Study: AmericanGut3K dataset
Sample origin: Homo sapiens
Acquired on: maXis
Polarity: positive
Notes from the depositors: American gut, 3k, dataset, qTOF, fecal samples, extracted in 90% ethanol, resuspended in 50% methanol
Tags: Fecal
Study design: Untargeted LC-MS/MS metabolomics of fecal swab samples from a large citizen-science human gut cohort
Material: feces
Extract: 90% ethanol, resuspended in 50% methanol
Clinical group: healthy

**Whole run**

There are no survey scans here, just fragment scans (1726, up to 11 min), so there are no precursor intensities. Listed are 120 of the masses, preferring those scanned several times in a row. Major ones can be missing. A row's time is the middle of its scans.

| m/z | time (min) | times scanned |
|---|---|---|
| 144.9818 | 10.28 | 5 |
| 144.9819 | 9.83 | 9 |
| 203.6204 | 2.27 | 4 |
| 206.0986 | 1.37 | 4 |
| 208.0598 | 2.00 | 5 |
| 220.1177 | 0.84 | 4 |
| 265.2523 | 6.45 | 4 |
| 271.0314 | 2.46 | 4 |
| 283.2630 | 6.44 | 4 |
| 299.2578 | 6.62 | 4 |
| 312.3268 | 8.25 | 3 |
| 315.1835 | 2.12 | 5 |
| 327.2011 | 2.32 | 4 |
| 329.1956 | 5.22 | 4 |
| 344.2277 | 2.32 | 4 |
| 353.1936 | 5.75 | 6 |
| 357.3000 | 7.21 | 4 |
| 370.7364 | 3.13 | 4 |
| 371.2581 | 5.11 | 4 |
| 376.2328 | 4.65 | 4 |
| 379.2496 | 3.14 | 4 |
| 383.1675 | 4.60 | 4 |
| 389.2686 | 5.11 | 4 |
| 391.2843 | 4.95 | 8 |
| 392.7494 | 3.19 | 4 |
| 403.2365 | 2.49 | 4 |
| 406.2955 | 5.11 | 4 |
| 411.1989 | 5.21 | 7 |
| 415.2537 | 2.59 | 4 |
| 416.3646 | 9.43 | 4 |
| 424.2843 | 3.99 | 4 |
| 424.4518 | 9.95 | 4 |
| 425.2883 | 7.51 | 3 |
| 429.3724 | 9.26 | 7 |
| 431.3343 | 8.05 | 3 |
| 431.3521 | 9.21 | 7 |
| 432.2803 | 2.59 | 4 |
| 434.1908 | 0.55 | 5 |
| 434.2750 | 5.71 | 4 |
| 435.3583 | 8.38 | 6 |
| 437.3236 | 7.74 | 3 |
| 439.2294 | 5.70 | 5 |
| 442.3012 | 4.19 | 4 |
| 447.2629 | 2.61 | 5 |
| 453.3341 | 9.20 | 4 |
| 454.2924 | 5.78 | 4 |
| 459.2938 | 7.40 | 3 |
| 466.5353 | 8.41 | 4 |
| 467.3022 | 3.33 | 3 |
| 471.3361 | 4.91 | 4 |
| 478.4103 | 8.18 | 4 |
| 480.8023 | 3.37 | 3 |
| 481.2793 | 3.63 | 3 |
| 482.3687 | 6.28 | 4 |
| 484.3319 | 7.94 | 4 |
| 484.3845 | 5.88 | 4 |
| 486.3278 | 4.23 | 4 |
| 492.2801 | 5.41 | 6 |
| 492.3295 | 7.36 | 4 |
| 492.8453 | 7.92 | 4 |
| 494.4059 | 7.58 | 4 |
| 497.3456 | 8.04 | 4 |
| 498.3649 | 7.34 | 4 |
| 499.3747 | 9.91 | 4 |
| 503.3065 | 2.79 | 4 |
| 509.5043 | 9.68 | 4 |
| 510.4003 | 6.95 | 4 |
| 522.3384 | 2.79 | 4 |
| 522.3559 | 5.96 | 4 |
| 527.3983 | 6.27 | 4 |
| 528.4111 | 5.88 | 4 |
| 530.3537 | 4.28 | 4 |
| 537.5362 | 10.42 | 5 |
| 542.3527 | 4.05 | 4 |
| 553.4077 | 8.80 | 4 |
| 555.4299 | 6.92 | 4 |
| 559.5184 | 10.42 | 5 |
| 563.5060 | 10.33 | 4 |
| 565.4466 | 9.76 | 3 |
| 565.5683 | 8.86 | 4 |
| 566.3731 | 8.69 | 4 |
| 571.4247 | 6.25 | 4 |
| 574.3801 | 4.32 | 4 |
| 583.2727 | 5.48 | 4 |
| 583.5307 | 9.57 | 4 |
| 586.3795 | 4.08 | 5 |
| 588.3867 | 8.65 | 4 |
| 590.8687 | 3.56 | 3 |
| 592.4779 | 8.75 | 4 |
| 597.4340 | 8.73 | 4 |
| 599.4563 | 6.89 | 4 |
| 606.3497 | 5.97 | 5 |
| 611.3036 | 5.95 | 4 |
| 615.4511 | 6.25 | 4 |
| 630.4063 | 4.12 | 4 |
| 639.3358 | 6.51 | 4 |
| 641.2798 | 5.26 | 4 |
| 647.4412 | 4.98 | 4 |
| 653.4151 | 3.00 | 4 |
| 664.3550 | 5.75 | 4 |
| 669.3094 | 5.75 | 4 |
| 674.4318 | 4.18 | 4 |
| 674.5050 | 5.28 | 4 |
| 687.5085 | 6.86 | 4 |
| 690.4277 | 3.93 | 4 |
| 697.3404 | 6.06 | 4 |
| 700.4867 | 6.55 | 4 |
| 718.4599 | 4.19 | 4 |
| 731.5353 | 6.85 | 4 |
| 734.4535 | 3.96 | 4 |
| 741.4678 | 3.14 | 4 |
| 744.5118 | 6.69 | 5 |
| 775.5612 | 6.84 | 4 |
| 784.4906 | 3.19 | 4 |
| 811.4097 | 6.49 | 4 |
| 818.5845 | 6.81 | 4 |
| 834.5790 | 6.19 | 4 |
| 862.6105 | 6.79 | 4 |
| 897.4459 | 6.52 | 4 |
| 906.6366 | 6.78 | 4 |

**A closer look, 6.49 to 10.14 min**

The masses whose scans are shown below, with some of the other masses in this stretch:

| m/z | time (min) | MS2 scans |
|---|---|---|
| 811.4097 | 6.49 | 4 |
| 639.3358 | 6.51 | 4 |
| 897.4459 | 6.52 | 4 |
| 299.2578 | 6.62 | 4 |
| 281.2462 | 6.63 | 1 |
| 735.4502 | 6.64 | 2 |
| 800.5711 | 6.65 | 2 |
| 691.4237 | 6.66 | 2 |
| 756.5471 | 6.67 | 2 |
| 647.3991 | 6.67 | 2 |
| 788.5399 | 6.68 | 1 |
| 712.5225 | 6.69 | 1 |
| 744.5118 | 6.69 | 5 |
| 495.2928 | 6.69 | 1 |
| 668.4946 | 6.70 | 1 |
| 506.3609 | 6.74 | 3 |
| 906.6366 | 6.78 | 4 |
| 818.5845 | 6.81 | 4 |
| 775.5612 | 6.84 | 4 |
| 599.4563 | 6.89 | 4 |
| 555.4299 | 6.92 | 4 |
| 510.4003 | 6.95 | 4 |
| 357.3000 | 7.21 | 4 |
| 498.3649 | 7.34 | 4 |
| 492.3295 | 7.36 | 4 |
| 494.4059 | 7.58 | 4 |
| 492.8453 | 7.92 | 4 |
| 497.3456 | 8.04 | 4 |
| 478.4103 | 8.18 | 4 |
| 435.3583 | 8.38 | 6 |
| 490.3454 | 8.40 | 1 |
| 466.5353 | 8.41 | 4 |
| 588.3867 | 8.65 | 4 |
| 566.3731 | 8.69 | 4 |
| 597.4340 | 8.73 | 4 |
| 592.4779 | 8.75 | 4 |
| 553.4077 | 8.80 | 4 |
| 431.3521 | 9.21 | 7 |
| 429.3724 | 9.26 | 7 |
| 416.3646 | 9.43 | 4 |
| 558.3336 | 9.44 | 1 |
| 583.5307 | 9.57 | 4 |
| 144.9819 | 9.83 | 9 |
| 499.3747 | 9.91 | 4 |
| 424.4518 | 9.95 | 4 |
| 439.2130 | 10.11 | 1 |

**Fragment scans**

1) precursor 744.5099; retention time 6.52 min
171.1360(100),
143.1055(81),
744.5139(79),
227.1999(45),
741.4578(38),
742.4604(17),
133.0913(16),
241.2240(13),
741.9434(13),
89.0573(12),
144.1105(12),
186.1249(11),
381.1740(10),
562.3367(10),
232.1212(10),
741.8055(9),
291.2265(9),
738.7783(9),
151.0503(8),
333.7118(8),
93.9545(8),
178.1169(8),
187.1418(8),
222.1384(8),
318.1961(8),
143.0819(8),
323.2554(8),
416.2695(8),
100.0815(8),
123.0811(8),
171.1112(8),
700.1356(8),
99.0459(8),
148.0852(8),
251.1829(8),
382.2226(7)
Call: Best ion formula, uncertain: C36H74NO14+.

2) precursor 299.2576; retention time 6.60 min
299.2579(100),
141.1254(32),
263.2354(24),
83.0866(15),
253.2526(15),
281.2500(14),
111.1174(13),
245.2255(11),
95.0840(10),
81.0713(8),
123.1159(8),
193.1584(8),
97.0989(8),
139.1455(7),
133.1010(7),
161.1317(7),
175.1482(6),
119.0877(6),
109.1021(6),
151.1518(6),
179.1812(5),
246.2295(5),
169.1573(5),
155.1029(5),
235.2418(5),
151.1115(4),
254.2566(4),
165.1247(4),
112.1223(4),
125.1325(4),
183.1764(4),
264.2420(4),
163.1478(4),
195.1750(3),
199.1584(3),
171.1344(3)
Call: Composition C18H35O3+; not identified further. This scan alone may not settle the call.

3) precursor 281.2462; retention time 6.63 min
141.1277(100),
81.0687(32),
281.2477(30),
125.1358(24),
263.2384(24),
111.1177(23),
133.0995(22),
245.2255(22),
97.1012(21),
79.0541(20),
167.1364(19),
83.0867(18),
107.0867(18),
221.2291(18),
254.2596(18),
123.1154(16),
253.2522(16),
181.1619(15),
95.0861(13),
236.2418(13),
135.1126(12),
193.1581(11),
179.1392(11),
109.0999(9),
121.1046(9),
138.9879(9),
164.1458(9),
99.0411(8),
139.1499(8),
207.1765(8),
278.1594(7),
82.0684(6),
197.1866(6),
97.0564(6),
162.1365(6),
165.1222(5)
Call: Best ion formula, uncertain: C18H33O2+. This scan alone may not settle the call.

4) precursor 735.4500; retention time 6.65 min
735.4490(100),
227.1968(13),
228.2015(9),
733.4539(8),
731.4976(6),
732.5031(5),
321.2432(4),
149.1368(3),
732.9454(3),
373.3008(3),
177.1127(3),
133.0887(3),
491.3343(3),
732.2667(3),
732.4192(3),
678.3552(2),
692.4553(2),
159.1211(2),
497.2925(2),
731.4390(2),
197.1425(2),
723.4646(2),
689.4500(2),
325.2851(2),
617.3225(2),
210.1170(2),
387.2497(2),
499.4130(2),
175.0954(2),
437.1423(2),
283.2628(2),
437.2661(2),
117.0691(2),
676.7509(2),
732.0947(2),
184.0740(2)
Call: Best ion formula, uncertain: C35H68NaO14+. Another ion of the same compound would help confirm this.

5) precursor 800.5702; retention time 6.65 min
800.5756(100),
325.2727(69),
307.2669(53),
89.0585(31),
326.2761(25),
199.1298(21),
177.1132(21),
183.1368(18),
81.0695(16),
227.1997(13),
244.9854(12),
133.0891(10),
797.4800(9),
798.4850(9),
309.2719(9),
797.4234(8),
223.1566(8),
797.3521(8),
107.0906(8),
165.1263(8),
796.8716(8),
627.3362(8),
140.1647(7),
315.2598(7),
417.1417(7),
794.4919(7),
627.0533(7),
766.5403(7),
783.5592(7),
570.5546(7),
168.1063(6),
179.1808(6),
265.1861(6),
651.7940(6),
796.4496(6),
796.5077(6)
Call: Low-mass fragments fit 89.0585 C4H9O2+, 81.0695 C6H9+. Commonly read as 89.0585 (polyethylene glycol unit), though other structures fit.

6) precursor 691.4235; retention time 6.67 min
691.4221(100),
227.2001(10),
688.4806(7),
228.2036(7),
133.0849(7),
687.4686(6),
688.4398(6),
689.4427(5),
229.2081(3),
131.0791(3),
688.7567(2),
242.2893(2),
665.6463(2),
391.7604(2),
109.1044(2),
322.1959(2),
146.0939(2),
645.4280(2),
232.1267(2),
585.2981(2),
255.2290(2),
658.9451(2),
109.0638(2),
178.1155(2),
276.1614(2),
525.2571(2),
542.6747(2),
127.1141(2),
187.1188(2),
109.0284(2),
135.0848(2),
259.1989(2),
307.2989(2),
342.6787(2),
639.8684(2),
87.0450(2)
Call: Best ion formula, uncertain: C33H64NaO13+. Another ion of the same compound would help confirm this.

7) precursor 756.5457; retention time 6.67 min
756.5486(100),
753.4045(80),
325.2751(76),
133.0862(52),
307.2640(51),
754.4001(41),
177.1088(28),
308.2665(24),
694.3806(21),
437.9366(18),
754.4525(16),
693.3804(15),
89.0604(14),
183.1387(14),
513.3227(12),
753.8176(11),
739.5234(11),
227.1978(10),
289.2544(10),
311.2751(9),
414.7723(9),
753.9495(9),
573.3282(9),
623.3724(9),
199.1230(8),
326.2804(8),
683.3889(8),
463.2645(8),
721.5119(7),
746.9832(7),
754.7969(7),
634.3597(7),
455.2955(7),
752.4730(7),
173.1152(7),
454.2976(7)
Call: Best ion formula, uncertain: C38H78NO13+.

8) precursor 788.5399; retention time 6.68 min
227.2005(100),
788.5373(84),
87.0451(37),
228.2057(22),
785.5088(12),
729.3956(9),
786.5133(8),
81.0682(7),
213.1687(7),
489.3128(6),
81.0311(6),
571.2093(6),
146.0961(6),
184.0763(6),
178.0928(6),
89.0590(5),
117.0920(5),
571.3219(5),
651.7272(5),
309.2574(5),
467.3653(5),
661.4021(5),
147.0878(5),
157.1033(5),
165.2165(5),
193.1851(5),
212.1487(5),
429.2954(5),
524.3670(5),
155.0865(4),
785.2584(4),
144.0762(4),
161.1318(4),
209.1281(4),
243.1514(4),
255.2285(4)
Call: [M+NH4]+ of C38H74O15; a weak lead is CCCCCCCCCCCC(=O)OCCOCCOCCOCCOCCOCCOCCOCCOCCOCCOCCOCCOC(C)=O or something close to it. Estimated probability 0.63. Likely class: Fatty Acyls. This scan alone may not settle the call.
Peak assignments: 89.0590 C4H9O2+ | 161.1318 C12H17+ | 184.0763 C12H10NO+ | 227.2005 C14H27O2+ | 309.2574 C23H33+ | 661.4021 C30H61O15+ | 788.5373 C38H78NO15+ (precursor)

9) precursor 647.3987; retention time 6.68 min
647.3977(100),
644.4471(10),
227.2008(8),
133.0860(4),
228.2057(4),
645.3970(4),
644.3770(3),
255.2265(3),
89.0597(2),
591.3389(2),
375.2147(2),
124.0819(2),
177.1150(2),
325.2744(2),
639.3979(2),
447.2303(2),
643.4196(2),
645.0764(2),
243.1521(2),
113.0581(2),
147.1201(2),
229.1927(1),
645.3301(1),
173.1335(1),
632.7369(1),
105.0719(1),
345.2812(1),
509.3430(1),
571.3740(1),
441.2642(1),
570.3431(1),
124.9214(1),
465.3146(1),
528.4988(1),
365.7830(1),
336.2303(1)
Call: Low-mass fragments fit 89.0597 C4H9O2+. Commonly read as 89.0597 (polyethylene glycol unit), though other structures fit.

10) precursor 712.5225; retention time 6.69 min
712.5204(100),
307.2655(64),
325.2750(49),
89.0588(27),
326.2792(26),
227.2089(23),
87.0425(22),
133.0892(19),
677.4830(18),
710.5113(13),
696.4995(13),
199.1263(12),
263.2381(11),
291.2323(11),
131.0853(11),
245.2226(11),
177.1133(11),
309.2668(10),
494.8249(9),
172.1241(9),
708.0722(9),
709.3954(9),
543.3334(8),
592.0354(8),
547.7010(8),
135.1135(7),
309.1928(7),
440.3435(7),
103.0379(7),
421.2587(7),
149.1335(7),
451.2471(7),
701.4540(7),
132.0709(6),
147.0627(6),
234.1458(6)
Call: Best ion formula, uncertain: C36H74NO12+. This scan alone may not settle the call.

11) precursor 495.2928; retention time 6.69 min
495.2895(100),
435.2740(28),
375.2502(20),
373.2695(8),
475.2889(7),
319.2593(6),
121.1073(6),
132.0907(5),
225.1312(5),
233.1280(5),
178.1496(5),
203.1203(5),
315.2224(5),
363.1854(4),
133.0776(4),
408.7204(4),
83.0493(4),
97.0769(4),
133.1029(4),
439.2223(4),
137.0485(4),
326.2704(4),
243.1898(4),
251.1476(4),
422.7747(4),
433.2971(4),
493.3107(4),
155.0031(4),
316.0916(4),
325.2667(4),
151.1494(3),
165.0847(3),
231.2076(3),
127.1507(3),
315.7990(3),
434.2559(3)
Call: Best ion formula, uncertain: C25H44NaO8+. This scan alone may not settle the call.

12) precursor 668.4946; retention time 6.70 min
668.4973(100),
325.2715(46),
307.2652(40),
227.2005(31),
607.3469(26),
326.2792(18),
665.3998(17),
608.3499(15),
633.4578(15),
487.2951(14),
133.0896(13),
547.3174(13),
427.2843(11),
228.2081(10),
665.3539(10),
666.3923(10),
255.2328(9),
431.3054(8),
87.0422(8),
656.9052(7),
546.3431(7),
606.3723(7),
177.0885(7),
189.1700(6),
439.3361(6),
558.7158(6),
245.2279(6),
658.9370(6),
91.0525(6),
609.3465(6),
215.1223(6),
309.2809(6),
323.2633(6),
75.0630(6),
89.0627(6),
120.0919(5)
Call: Best ion formula, uncertain: C34H70NO11+. This spectrum alone may not be enough to confirm it.

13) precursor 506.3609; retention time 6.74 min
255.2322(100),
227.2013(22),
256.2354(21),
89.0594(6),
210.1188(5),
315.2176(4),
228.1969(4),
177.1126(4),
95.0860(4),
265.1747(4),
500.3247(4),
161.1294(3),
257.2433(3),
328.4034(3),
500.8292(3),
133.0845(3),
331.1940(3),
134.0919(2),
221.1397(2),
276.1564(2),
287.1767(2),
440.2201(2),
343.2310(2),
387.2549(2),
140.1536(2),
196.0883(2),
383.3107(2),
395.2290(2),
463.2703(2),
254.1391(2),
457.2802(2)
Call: Best ion formula, uncertain: C26H53NO6P+. Another ion of the same compound would help confirm this. Estimated probability 0.53.
Peak assignments: 227.2013 C14H27O2+ | 255.2322 C16H31O2+

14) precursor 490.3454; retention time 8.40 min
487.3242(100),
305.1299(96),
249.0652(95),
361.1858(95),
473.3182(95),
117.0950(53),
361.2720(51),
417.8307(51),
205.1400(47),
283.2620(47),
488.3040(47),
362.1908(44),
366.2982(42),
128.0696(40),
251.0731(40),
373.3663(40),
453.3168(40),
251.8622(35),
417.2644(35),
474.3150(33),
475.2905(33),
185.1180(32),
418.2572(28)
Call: Best ion formula, uncertain: C31H44N3O2+. This scan alone may not settle the call.

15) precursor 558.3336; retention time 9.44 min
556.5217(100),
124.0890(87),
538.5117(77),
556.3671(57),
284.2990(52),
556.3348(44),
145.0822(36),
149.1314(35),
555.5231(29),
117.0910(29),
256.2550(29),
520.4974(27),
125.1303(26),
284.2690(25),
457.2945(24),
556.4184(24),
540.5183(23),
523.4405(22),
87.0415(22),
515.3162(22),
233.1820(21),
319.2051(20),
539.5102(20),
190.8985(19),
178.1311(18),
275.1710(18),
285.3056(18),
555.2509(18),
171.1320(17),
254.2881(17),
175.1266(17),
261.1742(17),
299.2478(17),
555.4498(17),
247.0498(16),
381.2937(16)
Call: Low-mass fragments fit 149.1314 C11H17+, 117.0910 C6H13O2+.

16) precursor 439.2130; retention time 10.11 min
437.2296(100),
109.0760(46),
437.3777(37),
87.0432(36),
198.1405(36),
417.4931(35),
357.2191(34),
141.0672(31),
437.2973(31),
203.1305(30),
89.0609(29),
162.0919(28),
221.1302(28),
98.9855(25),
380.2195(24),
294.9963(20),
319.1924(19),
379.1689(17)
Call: Low-mass fragments fit 109.0760 C6H9N2+, 87.0432 C4H7O2+.

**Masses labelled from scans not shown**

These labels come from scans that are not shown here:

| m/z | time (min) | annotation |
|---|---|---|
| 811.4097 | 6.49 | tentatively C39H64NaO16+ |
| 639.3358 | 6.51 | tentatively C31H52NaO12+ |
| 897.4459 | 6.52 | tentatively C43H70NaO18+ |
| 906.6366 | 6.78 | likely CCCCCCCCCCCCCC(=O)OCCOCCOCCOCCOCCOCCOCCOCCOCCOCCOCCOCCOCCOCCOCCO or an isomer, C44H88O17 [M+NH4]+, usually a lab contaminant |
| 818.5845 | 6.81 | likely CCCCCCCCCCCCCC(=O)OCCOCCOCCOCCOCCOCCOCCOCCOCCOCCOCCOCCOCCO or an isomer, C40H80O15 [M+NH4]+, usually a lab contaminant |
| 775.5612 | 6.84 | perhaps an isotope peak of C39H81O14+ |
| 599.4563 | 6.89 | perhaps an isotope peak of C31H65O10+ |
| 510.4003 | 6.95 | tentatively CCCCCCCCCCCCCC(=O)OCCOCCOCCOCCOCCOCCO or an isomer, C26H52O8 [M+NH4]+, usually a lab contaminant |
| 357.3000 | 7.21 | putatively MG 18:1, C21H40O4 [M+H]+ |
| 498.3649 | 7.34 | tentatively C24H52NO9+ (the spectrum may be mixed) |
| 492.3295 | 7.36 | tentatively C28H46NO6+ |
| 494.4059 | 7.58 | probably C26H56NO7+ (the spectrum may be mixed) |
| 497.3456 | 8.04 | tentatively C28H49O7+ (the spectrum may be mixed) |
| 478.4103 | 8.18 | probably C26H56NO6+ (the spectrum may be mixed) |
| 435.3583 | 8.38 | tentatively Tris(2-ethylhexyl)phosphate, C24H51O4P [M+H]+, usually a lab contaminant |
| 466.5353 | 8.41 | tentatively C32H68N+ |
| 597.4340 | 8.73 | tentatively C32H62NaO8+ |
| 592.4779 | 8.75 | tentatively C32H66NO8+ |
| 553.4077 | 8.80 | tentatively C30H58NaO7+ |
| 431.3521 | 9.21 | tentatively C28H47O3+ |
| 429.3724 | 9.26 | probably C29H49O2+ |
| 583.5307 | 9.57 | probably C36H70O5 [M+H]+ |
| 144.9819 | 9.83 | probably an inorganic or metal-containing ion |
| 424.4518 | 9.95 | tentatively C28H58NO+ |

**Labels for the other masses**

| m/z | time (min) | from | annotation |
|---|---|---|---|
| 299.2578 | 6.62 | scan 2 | probably C18H35O3+ |
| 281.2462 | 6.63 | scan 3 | tentatively C18H33O2+ |
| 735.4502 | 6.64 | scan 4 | tentatively C35H68NaO14+ |
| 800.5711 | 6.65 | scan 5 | not assigned |
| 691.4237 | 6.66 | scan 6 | tentatively C33H64NaO13+ |
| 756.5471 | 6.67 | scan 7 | tentatively C38H78NO13+ |
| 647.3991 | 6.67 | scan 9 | not assigned |
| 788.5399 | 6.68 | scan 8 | tentatively CCCCCCCCCCCC(=O)OCCOCCOCCOCCOCCOCCOCCOCCOCCOCCOCCOCCOC(C)=O or an isomer, C38H74O15 [M+NH4]+, usually a lab contaminant |
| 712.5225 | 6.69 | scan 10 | tentatively C36H74NO12+ |
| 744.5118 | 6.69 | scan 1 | tentatively C36H74NO14+ |
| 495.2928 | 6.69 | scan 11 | tentatively C25H44NaO8+ |
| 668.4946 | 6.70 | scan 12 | tentatively C34H70NO11+ |
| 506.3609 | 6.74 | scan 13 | tentatively C26H53NO6P+ |
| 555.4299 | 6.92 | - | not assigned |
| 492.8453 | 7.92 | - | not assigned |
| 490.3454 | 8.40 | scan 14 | tentatively C31H44N3O2+ |
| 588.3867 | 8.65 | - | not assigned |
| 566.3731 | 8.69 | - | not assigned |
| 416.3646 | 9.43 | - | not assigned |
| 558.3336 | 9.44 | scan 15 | not assigned |
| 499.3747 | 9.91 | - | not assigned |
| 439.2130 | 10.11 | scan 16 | not assigned |